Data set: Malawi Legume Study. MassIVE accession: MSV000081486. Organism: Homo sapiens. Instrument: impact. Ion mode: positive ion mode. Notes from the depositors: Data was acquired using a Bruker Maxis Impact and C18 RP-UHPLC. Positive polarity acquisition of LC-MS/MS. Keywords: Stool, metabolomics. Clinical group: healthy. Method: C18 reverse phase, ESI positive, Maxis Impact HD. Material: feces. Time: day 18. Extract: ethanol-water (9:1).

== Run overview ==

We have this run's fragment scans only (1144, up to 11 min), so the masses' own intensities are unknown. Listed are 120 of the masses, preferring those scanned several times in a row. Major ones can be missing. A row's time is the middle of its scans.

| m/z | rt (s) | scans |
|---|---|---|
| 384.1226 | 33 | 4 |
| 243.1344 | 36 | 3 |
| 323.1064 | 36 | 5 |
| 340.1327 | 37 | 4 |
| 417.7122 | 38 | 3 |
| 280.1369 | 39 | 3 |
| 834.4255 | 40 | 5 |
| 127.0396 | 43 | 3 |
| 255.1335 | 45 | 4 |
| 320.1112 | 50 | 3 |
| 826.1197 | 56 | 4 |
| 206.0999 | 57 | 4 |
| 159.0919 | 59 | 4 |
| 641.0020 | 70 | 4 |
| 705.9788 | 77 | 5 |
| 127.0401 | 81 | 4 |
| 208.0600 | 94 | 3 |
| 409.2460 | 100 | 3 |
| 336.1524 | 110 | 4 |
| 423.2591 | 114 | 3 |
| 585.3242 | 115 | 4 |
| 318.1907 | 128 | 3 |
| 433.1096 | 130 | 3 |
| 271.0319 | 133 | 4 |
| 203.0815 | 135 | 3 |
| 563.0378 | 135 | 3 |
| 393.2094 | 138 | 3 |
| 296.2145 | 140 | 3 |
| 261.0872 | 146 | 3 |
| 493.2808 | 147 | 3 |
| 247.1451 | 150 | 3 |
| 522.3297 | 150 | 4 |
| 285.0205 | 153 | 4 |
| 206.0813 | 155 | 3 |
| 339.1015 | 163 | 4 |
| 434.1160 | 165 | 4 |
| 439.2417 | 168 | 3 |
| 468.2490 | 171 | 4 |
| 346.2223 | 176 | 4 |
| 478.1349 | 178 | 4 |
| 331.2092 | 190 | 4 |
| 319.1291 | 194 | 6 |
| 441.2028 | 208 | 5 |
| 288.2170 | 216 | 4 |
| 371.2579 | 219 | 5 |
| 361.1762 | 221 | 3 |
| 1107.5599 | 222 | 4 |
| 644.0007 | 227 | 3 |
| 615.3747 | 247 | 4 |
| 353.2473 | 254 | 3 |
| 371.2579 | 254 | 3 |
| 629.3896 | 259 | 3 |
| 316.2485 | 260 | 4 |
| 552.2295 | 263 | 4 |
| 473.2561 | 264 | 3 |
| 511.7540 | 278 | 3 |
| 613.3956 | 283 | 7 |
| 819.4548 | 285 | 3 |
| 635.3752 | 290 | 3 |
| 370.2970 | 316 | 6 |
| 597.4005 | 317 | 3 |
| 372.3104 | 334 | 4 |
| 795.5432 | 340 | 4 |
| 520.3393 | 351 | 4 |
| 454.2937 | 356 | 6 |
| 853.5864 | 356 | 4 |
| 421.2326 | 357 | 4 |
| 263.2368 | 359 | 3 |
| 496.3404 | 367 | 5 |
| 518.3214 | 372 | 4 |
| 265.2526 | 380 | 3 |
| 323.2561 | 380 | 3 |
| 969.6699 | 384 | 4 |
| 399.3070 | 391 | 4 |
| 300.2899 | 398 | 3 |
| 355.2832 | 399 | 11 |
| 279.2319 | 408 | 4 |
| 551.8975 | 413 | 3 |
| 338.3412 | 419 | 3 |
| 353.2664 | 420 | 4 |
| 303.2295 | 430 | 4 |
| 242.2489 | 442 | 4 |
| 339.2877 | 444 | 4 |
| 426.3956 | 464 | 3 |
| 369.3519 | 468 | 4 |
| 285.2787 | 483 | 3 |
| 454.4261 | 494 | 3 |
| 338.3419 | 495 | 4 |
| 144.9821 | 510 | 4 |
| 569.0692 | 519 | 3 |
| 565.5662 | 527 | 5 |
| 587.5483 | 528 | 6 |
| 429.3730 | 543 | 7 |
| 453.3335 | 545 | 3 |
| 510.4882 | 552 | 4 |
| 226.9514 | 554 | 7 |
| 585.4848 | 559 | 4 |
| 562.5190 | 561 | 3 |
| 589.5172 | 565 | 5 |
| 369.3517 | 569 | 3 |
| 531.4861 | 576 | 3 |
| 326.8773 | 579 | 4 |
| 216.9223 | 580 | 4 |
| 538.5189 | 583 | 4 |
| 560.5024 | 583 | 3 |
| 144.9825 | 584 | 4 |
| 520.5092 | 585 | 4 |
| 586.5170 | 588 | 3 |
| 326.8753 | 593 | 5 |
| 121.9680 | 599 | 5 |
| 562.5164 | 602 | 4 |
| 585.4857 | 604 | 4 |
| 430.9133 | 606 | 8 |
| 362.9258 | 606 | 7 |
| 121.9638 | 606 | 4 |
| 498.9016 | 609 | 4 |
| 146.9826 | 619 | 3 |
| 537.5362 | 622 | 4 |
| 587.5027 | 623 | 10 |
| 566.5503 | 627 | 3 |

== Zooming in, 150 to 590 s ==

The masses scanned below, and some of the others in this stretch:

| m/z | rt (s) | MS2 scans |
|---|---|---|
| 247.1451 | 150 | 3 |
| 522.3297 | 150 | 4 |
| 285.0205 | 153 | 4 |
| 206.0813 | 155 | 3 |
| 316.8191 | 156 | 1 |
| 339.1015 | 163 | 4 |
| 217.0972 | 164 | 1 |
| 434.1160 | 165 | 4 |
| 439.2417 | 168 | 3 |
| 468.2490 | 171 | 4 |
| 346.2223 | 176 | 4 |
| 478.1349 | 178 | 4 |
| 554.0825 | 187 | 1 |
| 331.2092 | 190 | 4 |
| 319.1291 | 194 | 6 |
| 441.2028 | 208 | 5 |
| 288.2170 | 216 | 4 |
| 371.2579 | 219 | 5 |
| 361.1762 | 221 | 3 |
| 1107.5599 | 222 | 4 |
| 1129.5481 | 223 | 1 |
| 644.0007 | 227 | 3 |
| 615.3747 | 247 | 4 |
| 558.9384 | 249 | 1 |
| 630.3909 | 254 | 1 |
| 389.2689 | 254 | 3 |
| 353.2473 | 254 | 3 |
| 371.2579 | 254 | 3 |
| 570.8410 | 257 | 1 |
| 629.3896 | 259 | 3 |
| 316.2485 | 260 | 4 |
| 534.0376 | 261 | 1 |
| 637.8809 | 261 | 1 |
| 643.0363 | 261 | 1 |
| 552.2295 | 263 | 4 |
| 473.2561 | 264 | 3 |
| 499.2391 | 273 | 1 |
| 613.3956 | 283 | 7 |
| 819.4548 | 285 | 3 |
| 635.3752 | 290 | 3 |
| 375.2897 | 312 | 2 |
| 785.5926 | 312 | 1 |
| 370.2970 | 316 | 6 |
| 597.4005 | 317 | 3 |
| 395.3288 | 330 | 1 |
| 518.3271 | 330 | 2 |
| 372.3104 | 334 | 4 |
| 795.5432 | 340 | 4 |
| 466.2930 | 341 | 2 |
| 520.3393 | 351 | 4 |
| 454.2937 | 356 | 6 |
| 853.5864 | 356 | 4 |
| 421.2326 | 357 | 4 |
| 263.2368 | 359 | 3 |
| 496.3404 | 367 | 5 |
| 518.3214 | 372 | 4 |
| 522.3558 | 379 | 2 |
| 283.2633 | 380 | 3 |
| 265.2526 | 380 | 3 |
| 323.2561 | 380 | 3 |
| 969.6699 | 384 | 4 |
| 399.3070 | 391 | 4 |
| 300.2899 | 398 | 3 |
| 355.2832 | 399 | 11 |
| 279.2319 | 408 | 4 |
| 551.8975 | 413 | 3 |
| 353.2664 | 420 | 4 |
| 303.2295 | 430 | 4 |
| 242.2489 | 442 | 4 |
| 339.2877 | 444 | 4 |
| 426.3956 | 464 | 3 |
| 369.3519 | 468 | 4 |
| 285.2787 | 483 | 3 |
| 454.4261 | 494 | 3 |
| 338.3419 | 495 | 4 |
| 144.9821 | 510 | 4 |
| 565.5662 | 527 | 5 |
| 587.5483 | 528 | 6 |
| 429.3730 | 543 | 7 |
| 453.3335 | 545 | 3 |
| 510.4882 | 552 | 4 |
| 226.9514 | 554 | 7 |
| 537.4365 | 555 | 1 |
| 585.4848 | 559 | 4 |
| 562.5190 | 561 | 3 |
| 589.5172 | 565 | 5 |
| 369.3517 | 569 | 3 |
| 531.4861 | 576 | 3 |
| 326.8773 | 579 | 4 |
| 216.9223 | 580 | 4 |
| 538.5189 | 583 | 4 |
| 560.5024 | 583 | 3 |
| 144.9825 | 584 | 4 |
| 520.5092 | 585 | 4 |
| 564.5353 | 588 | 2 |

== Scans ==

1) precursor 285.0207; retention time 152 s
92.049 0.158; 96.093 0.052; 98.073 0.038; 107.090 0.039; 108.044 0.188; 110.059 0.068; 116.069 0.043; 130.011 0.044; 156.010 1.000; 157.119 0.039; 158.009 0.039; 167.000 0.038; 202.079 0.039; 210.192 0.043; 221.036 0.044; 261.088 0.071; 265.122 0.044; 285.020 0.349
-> Likely Sulfachloropyridazine, Nc1ccc(S(=O)(=O)Nc2ccc(Cl)nn2)cc1 (C10H9ClN4O2S, [M+H]+). (p = 0.84).
Possible structures for C10H9ClN4O2S [M+H]+ (probability): Sulfachloropyridazine, Nc1ccc(S(=O)(=O)Nc2ccc(Cl)nn2)cc1, p=0.84; Sulfaclozine, Nc1ccc(S(=O)(=O)Nc2cncc(Cl)n2)cc1, p=0.04; none of these, p=0.12
Fragment ions: 92.049: C6H6N+ from *c1ccc(N)cc1; 108.044: C6H6NO+ (C4H4ClN3OS lost); 110.059: C6H8NO+ (C4H2ClN3OS lost); 156.010: C6H6NO2S+ from *S(=O)(=O)c1ccc(N)cc1; 221.036: C10H9N2O2S+ (HClN2 lost); 285.020: C10H10ClN4O2S+ precursor

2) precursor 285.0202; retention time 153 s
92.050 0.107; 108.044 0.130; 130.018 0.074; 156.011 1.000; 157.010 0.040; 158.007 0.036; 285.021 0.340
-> Putatively Sulfachloropyridazine (C10H9ClN4O2S, [M+H]+): Nc1ccc(S(=O)(=O)Nc2ccc(Cl)nn2)cc1 The spectrum does not separate it from Sulfaclozine (Nc1ccc(S(=O)(=O)Nc2cncc(Cl)n2)cc1).
Fragment ions: 92.050: C6H6N+ (C4H4ClN3O2S lost); 108.044: C6H6NO+ (C4H4ClN3OS lost); 156.011: C6H6NO2S+ (C4H4ClN3 lost); 285.021: C10H10ClN4O2S+ precursor

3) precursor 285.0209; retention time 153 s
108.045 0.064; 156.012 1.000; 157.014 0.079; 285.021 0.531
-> Tentatively Sulfachloropyridazine, Nc1ccc(S(=O)(=O)Nc2ccc(Cl)nn2)cc1 (C10H9ClN4O2S, [M+H]+). (p = 0.56).
Possible structures for C10H9ClN4O2S [M+H]+ (probability): Sulfachloropyridazine, Nc1ccc(S(=O)(=O)Nc2ccc(Cl)nn2)cc1, p=0.56; Sulfaclozine, Nc1ccc(S(=O)(=O)Nc2cncc(Cl)n2)cc1, p=0.37; none of these, p=0.07
Fragment ions: 108.045: C6H6NO+ (C4H4ClN3OS lost); 156.012: C6H6NO2S+ (C4H4ClN3 lost); 285.021: C10H10ClN4O2S+ precursor

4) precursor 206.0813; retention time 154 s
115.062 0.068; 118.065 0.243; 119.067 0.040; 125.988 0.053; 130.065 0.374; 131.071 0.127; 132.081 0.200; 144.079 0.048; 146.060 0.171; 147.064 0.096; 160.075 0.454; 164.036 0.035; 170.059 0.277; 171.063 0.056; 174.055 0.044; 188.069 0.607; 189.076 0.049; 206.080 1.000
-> [M+H]+, C11H11NO3, c1cccc2[nH]cc(CC(O)C(=O)O)c12, Indolelactic acid [level 2].
Fragment ions: 118.065: C8H8N+ from *c1c[nH]c2ccccc12; 130.065: C9H8N+ indolylmethyl (quinolinium); 132.081: C9H10N+ from *Cc1c[nH]c2ccccc12; 146.060: C9H8NO+ (C2H4O2 lost); 160.075: C10H10NO+ (CH2O2 lost); 170.059: C11H8NO+ (2 H2O lost); 188.069: C11H10NO2+ (H2O lost); 206.080: C11H12NO3+ precursor

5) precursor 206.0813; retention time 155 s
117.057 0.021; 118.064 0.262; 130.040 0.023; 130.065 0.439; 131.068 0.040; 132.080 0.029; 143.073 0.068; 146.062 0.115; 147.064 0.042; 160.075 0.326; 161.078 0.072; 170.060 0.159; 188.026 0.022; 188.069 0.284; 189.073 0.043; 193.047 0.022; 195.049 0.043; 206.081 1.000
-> C11H11NO3, seen as [M+H]+. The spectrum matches Indolelactic acid, c12ccccc1c(CC(O)C(=O)O)c[nH]2 (MSI level 2). Stereochemistry is not determined.
Fragment ions: 118.064: C8H8N+ from *c1c[nH]c2ccccc12; 130.065: C9H8N+ indolylmethyl (quinolinium); 132.080: C9H10N+ from *Cc1c[nH]c2ccccc12; 160.075: C10H10NO+ (CH2O2 lost); 170.060: C11H8NO+ (2 H2O lost); 188.069: C11H10NO2+ (H2O lost); 206.081: C11H12NO3+ precursor

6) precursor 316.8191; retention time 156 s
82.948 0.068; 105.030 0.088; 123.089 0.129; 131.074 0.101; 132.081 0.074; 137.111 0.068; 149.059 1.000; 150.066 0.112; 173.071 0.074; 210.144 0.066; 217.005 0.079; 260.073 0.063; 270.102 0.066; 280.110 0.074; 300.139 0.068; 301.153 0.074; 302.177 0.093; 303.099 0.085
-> No confident match or formula.

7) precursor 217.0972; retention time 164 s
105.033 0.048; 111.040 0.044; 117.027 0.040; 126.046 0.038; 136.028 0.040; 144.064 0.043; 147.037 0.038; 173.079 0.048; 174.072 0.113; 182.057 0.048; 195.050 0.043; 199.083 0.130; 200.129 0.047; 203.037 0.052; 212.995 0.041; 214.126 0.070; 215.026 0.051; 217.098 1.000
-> Best ion formula, uncertain: C12H13N2O2+.

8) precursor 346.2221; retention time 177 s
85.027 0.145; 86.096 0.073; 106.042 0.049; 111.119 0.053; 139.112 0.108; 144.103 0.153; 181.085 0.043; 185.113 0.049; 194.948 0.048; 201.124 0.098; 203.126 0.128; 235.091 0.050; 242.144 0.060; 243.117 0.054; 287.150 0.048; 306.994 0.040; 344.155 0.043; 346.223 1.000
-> [M+H]+ of CAR 10:1;O2, C17H31NO6 (rule-based lipid annotation).
Fragment ions: 85.027: C4H5O2+; 86.096: C5H12N+; 139.112: C9H15O+; 144.103: C7H14NO2+; 181.085: C10H13O3+; 203.126: C10H19O4+ (C7H13NO2 lost); 287.150: C14H23O6+ (C3H9N lost); 346.223: C17H32NO6+ precursor

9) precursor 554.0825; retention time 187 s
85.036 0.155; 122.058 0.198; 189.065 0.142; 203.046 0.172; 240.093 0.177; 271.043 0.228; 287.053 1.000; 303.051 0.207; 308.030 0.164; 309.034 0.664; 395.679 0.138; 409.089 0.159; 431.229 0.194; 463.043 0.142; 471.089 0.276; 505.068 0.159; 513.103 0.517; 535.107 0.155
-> Unknown.

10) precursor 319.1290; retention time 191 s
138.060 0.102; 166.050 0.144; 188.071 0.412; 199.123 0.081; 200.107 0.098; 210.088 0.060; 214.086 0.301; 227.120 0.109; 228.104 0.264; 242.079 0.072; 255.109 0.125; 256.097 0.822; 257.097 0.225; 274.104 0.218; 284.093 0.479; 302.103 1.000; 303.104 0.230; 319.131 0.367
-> Composition C16H19N2O5+; not identified further. (p = 0.98).
Fragment ions: 166.050: C8H8NO3+ (C8H11NO2 lost); 188.071: C11H10NO2+ (C5H9NO3 lost); 199.123: C13H15N2+ (C3H4O5 lost); 200.107: C13H14NO+ (C3H5NO4 lost); 214.086: C13H12NO2+ (C3H7NO3 lost); 256.097: C15H14NO3+ (CH5NO2 lost); 284.093: C16H14NO4+ (H2O + NH3 lost); 302.103: C16H16NO5+ (NH3 lost); 319.131: C16H19N2O5+ precursor

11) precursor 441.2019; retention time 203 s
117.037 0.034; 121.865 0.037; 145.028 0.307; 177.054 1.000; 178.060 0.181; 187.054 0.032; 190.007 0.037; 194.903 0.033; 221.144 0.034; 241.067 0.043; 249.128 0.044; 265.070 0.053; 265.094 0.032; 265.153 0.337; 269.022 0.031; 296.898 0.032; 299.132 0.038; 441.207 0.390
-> C24H28N2O6, [M+H]+: Diferuloyl putrescine or an isomer (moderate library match). COc1cc(C=CC(=O)NCCCCNC(=O)C=Cc2ccc(O)c(OC)c2)ccc1O.
Fragment ions: 145.028: C9H5O2+; 177.054: C10H9O3+; 249.128: C18H17O+ (C6H12N2O5 lost); 265.153: C14H21N2O3+ (C10H8O3 lost); 441.207: C24H29N2O6+ precursor

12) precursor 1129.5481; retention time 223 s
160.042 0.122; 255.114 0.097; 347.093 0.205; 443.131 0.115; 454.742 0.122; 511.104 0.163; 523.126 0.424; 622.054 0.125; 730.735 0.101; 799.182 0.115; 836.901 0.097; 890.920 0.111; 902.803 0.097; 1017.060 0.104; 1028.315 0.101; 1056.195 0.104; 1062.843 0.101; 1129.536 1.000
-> Composition C53H86NaO24+; not identified further. Another ion of the same compound would help confirm this.

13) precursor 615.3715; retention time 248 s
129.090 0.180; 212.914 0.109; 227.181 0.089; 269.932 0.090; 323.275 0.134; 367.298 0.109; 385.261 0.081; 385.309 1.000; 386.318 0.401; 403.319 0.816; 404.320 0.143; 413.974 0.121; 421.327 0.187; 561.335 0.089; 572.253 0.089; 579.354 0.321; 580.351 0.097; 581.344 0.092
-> C32H55O11+; most likely C32H54O11 as [M+H]+. No structure assigned. (p = 0.93).
Fragment ions: 129.090: C7H13O2+; 227.181: C17H23+; 323.275: C24H35+; 385.261: C21H37O6+; 385.309: C26H41O2+; 403.319: C26H43O3+; 579.354: C32H51O9+ (2 H2O lost)

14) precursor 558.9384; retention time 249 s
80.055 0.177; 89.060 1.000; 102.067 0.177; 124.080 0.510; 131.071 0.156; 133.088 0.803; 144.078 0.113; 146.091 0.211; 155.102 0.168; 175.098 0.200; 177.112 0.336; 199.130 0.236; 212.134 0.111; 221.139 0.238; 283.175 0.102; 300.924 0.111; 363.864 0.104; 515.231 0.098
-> Fragments with one fitting formula: 131.071 C6H11O3+, 89.060 C4H9O2+. Possible markers: 89.060 (polyethylene glycol unit).

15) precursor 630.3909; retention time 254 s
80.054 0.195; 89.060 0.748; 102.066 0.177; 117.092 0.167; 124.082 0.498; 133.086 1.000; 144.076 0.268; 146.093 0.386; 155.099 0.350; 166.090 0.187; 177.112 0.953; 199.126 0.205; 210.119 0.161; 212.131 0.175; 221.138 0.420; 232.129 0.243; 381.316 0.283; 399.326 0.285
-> Fragments with one fitting formula: 117.092 C6H13O2+, 89.060 C4H9O2+. Possible markers: 89.060 (polyethylene glycol unit).

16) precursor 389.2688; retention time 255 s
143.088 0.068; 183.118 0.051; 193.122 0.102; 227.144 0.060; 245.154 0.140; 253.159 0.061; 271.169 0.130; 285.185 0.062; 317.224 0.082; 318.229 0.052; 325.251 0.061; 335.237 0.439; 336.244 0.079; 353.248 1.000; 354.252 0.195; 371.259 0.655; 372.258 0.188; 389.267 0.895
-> Composition C24H37O4+; not identified further. (p = 1.00). Class: Steroids and steroid derivatives.
Fragment ions: 183.118: C14H15+; 193.122: C12H17O2+ (C12H20O2 lost); 227.144: C16H19O+ (C8H18O3 lost); 245.154: C16H21O2+ (C8H16O2 lost); 271.169: C18H23O2+ (C6H14O2 lost); 285.185: C19H25O2+ (C5H12O2 lost); 317.224: C24H29+; 325.251: C23H33O+ (CH2O2 + H2O lost); 335.237: C24H31O+ (3 H2O lost); 353.248: C24H33O2+ (2 H2O lost); 371.259: C24H35O3+ (H2O lost); 389.267: C24H37O4+ precursor

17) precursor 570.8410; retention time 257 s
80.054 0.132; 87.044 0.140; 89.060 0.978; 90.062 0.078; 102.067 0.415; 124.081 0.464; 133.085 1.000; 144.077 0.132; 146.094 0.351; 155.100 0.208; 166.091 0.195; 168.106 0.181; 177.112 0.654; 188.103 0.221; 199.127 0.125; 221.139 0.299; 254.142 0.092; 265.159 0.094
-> Fragments with one fitting formula: 89.060 C4H9O2+, 87.044 C4H7O2+. Possible markers: 89.060 (polyethylene glycol unit).

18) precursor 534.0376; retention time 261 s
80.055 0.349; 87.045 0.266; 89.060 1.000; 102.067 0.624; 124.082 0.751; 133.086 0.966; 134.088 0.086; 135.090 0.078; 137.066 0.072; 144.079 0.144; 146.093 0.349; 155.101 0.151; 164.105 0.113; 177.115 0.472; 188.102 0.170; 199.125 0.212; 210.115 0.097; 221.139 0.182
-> Fragments with one fitting formula: 89.060 C4H9O2+, 87.045 C4H7O2+. Possible markers: 89.060 (polyethylene glycol unit).

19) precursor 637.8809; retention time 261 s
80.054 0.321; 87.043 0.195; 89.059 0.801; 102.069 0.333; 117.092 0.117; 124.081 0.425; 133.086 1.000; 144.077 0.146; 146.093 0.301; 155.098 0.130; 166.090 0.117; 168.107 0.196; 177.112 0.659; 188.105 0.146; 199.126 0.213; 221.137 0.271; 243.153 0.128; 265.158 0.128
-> Fragments with one fitting formula: 117.092 C6H13O2+, 89.059 C4H9O2+, 87.043 C4H7O2+. Possible markers: 89.059 (polyethylene glycol unit).

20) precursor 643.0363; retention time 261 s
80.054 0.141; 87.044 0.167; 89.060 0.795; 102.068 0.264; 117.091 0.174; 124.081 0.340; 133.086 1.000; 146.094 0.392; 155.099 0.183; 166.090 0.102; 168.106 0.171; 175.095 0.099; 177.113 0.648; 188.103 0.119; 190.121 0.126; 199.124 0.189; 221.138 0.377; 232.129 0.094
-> Fragments with one fitting formula: 89.060 C4H9O2+, 87.044 C4H7O2+. Possible markers: 89.060 (polyethylene glycol unit).

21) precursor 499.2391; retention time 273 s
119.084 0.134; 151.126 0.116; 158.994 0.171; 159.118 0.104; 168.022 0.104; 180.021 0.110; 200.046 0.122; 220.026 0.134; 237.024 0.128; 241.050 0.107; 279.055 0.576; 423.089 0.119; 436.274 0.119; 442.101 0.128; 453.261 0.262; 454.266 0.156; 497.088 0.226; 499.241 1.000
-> Fragments with one fitting formula: 159.118 C12H15+.

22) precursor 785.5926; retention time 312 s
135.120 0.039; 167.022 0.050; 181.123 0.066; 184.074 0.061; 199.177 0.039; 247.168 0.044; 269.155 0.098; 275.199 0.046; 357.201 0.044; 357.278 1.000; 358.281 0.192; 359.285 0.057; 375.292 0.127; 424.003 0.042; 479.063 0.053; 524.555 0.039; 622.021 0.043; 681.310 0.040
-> Composition C48H81O8+; not identified further. (p = 0.99).
Fragment ions: 181.123: C11H17O2+; 247.168: C16H23O2+; 269.155: C18H21O2+; 275.199: C18H27O2+; 357.278: C24H37O2+

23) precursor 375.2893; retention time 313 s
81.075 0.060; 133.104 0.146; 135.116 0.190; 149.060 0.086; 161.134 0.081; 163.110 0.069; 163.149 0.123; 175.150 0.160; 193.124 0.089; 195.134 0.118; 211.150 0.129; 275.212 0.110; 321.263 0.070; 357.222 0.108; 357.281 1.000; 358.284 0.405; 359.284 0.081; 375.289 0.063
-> Composition C24H39O3+; not identified further. (p = 1.00).
Fragment ions: 135.116: C10H15+; 149.060: C9H9O2+; 163.149: C12H19+; 357.281: C24H37O2+ (H2O lost); 375.289: C24H39O3+ precursor

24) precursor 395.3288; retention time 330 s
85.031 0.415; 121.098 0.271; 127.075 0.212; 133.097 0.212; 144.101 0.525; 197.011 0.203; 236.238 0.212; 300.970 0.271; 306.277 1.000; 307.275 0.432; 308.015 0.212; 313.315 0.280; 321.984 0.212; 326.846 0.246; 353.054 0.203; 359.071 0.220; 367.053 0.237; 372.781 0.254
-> Best ion formula, uncertain: C23H43N2O3+. A better scan would help confirm this.

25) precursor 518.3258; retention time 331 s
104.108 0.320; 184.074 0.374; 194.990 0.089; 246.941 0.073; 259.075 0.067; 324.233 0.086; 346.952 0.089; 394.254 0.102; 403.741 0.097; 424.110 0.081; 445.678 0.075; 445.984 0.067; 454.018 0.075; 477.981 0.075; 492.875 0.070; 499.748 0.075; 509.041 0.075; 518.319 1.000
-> lysophosphatidylcholine; LPC 18:3; C26H48NO7P; [M+H]+.
Fragment ions: 104.108: C5H14NO+; 184.074: C5H15NO4P+; 518.319: C26H49NO7P+ precursor

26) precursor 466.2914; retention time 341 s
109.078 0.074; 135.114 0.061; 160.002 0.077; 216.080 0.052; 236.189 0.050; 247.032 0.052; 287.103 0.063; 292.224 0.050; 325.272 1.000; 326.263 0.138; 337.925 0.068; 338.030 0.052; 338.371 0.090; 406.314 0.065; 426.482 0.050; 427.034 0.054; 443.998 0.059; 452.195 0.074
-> LPE 17:1, C22H44NO7P, [M+H]+; lysophosphatidylethanolamine by its class-specific fragments. The chain is known only by its carbons and double bonds.
Fragment ions: 325.272: C20H37O3+ (C2H8NO4P lost)

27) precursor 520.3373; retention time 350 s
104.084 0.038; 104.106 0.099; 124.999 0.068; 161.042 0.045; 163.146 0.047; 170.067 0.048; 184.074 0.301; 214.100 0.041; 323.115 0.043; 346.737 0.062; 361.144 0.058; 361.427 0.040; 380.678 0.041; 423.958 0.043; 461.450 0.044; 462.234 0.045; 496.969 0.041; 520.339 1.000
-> Lipid: LPC 18:2 (C26H50NO7P, [M+H]+).
Fragment ions: 104.106: C5H14NO+; 124.999: C2H6O4P+; 520.339: C26H51NO7P+ precursor

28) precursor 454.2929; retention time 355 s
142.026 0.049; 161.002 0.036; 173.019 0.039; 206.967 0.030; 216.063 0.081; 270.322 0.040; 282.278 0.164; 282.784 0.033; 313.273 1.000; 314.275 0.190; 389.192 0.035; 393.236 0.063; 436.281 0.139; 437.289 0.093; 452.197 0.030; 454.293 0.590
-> Fragments are those of a lysophosphatidylethanolamine. Mass fits LPE 16:0, C21H44NO7P, as [M+H]+.
Fragment ions: 142.026: C2H9NO4P+; 216.063: C5H15NO6P+; 282.278: C18H36NO+ (C3H9O6P lost); 313.273: C19H37O3+ (C2H8NO4P lost); 436.281: C21H43NO6P+ (H2O lost); 454.293: C21H45NO7P+ precursor

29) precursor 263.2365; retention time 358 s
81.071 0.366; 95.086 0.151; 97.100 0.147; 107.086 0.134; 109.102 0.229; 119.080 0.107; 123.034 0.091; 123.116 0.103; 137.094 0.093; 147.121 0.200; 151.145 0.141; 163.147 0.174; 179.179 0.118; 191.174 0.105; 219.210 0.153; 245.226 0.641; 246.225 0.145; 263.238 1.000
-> Composition C18H31O+; not identified further. (p = 0.99).
Fragment ions: 81.071: C6H9+ (C12H22O lost); 95.086: C7H11+ (C11H20O lost); 97.100: C7H13+ (C11H18O lost); 107.086: C8H11+ (C10H20O lost); 109.102: C8H13+ (C10H18O lost); 123.116: C9H15+ (C9H16O lost); 163.147: C12H19+ (C6H12O lost); 179.179: C13H23+ (C5H8O lost); 219.210: C16H27+ (C2H4O lost); 245.226: C18H29+ (H2O lost); 263.238: C18H31O+ precursor

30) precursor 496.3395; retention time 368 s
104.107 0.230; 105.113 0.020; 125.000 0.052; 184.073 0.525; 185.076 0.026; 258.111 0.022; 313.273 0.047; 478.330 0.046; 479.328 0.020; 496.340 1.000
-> LPC 16:0, C24H50NO7P, [M+H]+; lysophosphatidylcholine by its class-specific fragments.
Fragment ions: 104.107: C5H14NO+; 125.000: C2H6O4P+; 184.073: C5H15NO4P+; 313.273: C19H37O3+ (C5H14NO4P lost); 478.330: C24H49NO6P+ (H2O lost); 496.340: C24H51NO7P+ precursor

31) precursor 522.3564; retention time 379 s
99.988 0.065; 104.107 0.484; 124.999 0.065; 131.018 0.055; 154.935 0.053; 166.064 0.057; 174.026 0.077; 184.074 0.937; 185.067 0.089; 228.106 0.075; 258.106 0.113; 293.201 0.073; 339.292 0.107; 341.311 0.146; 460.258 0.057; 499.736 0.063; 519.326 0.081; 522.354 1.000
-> lysophosphatidylcholine; LPC 18:1; C26H52NO7P; [M+H]+.
Fragment ions: 104.107: C5H14NO+; 124.999: C2H6O4P+; 166.064: C12H8N+; 184.074: C5H15NO4P+; 522.354: C26H53NO7P+ precursor

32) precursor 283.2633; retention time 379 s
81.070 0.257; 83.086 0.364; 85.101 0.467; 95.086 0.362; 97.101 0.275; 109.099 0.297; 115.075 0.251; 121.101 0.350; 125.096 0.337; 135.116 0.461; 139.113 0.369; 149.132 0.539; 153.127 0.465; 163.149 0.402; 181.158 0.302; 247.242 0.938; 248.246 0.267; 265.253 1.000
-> Composition C18H35O2+; not identified further. May be an in-source fragment. (p = 1.00).
Fragment ions: 81.070: C6H9+; 83.086: C6H11+; 85.101: C6H13+ (C12H22O2 lost); 95.086: C7H11+ (C11H24O2 lost); 97.101: C7H13+ (C11H22O2 lost); 115.075: C6H11O2+ (C12H24 lost); 121.101: C9H13+; 125.096: C8H13O+ (C10H22O lost); 135.116: C10H15+; 139.113: C9H15O+ (C9H20O lost); 149.132: C11H17+; 153.127: C10H17O+ (C8H18O lost); 181.158: C12H21O+ (C6H14O lost); 247.242: C18H31+ (2 H2O lost); 265.253: C18H33O+ (H2O lost)

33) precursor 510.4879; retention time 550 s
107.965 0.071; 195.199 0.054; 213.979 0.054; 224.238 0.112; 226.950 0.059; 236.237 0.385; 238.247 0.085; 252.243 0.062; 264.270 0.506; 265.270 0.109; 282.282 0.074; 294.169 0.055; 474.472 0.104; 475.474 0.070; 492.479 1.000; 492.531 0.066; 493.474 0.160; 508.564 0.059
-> [M+H]+ of Cer 32:1;O2, C32H63NO3 (rule-based lipid annotation).
Fragment ions: 224.238: C15H30N+; 236.237: C16H30N+; 264.270: C18H34N+; 492.479: C32H62NO2+ (H2O lost)

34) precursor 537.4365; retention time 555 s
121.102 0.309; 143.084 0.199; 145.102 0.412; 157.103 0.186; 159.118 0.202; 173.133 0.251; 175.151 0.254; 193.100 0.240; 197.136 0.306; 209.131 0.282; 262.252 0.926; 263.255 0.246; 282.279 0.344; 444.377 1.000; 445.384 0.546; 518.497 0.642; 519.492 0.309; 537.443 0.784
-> Fragments with one fitting formula: 173.133 C13H17+, 159.118 C12H15+, 121.102 C9H13+.

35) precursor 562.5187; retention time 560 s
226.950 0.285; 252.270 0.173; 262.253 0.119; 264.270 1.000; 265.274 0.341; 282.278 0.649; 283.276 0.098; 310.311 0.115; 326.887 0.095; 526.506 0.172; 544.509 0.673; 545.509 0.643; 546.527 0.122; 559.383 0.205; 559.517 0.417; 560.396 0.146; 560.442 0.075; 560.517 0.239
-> Level 3: Cer 18:1;O2/18:2 | C36H67NO3 | [M+H]+.
Fragment ions: 252.270: C17H34N+; 262.253: C18H32N+; 264.270: C18H34N+; 282.278: C18H36NO+; 310.311: C20H40NO+; 544.509: C36H66NO2+ (H2O lost)

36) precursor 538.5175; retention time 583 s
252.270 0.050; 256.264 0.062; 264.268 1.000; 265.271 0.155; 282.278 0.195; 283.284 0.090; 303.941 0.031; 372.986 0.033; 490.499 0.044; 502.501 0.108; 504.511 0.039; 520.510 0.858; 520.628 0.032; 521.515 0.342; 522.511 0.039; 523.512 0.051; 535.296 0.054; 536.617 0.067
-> Level 3: Cer 18:1;O2/16:0 | C34H67NO3 | [M+H]+.
Fragment ions: 252.270: C17H34N+; 256.264: C16H34NO+; 264.268: C18H34N+; 282.278: C18H36NO+; 490.499: C33H64NO+ (CH4O2 lost); 502.501: C34H64NO+ (2 H2O lost); 520.510: C34H66NO2+ (H2O lost)

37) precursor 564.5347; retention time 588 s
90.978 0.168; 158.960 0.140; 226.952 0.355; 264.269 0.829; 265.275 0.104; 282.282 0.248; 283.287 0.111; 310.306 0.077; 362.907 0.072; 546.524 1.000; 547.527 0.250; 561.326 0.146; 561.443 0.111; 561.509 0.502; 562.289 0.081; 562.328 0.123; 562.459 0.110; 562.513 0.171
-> The fragments point to ceramide: Cer 18:1;O2/18:1, C36H69NO3, [M+H]+.
Fragment ions: 264.269: C18H34N+; 546.524: C36H68NO2+ (H2O lost)

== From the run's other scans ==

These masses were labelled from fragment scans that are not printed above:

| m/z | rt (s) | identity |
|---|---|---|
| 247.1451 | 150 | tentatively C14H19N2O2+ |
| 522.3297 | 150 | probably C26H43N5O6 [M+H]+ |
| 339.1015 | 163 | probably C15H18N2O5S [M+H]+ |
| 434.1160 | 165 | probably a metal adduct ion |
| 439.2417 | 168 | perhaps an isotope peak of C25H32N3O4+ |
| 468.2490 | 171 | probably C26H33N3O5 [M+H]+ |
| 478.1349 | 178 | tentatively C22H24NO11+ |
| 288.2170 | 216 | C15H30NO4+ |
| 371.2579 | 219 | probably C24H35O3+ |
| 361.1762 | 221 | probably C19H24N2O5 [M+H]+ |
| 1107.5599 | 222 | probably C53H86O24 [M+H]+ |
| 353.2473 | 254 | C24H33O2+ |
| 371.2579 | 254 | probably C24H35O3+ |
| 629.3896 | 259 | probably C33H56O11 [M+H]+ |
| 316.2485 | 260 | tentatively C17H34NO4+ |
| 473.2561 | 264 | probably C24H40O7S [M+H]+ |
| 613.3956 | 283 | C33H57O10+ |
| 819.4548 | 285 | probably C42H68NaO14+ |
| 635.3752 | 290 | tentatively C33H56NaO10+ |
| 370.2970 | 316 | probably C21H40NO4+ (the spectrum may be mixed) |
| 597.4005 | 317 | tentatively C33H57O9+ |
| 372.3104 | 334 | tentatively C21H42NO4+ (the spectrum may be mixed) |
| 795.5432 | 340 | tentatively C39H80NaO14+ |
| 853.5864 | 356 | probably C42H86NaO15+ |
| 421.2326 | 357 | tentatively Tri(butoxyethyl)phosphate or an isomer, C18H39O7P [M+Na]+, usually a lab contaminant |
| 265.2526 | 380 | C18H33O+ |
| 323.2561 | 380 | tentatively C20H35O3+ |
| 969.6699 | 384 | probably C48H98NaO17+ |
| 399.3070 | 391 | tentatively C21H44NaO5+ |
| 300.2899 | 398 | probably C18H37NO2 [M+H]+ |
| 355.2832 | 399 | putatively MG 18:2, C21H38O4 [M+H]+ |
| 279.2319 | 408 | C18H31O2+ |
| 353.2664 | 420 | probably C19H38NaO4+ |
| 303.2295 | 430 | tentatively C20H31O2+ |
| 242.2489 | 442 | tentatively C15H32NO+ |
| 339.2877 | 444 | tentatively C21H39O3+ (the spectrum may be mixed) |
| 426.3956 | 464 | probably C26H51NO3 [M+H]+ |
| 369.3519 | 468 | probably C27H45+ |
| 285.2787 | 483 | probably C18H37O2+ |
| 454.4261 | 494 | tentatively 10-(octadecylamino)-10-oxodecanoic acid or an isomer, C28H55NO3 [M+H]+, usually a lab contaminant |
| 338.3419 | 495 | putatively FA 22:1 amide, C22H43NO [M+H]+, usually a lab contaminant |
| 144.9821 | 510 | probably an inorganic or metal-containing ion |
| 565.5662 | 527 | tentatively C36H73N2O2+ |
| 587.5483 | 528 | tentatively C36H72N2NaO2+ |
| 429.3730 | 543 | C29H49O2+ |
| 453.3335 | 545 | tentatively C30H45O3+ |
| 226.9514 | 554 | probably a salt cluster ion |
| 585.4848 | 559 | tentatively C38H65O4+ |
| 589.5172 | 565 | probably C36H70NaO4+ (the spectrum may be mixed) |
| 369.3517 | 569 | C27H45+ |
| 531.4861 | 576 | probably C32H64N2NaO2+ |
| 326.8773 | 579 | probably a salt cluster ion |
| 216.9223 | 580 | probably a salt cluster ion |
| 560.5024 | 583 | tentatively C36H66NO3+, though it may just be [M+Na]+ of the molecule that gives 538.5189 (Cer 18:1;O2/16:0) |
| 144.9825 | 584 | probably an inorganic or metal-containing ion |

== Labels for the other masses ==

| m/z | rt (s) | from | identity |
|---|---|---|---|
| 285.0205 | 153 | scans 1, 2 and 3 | likely Sulfachloropyridazine, C10H9ClN4O2S [M+H]+, often an added standard |
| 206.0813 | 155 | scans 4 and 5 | putatively Indolelactic acid, C11H11NO3 [M+H]+ |
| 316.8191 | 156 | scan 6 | unassigned |
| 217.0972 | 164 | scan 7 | tentatively C12H13N2O2+ |
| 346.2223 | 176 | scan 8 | CAR 10:1;O2, C17H31NO6 [M+H]+ |
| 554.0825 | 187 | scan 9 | unassigned |
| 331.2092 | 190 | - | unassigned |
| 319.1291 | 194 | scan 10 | C16H19N2O5+ |
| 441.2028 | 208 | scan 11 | tentatively Diferuloyl putrescine or an isomer, C24H28N2O6 [M+H]+ |
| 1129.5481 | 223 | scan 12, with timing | probably [M+Na]+ of the molecule that gives 1107.5599 (C53H86O24) |
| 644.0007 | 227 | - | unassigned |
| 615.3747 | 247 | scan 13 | probably C32H54O11 [M+H]+ |
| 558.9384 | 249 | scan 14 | unassigned |
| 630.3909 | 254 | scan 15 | unassigned |
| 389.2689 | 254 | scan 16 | C24H37O4+ |
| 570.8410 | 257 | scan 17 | unassigned |
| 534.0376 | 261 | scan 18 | unassigned |
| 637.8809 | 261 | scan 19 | unassigned |
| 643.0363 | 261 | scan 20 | unassigned |
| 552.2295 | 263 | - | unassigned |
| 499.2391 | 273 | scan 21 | unassigned |
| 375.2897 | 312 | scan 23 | C24H39O3+ |
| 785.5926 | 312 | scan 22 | C48H81O8+ |
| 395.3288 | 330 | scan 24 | tentatively C23H43N2O3+ |
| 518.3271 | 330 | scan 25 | LPC 18:3, C26H48NO7P [M+H]+ |
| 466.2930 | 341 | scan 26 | LPE 17:1, C22H44NO7P [M+H]+ |
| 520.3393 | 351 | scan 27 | LPC 18:2, C26H50NO7P [M+H]+ |
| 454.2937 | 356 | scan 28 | LPE 16:0, C21H44NO7P [M+H]+ |
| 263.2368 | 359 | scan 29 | C18H31O+ |
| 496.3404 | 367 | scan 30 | LPC 16:0, C24H50NO7P [M+H]+ |
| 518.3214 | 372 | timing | probably [M+Na]+ of the molecule that gives 496.3404 (LPC 16:0) |
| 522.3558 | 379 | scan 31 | LPC 18:1, C26H52NO7P [M+H]+ |
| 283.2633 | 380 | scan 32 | C18H35O2+ |
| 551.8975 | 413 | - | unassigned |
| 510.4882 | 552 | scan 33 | Cer 32:1;O2, C32H63NO3 [M+H]+ |
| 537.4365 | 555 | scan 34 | unassigned |
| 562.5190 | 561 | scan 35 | Cer 18:1;O2/18:2, C36H67NO3 [M+H]+ |
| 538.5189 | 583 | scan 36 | Cer 18:1;O2/16:0, C34H67NO3 [M+H]+ |
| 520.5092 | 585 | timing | probably [M+H-H2O]+ of the molecule that gives 538.5189 (Cer 18:1;O2/16:0) |
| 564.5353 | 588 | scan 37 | Cer 18:1;O2/18:1, C36H69NO3 [M+H]+ |

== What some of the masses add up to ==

- At 222 s, 2 masses probably come from one molecule, C53H86O24: 1107.5599 [M+H]+ and 1129.5481 [M+Na]+.
- At 367 s, 2 masses probably come from one molecule, LPC 16:0 (C24H50NO7P): 496.3404 [M+H]+ and 518.3214 [M+Na]+.
- At 583 s, 2 masses probably come from one molecule, Cer 18:1;O2/16:0 (C34H67NO3): 538.5189 [M+H]+ and 520.5092 [M+H-H2O]+.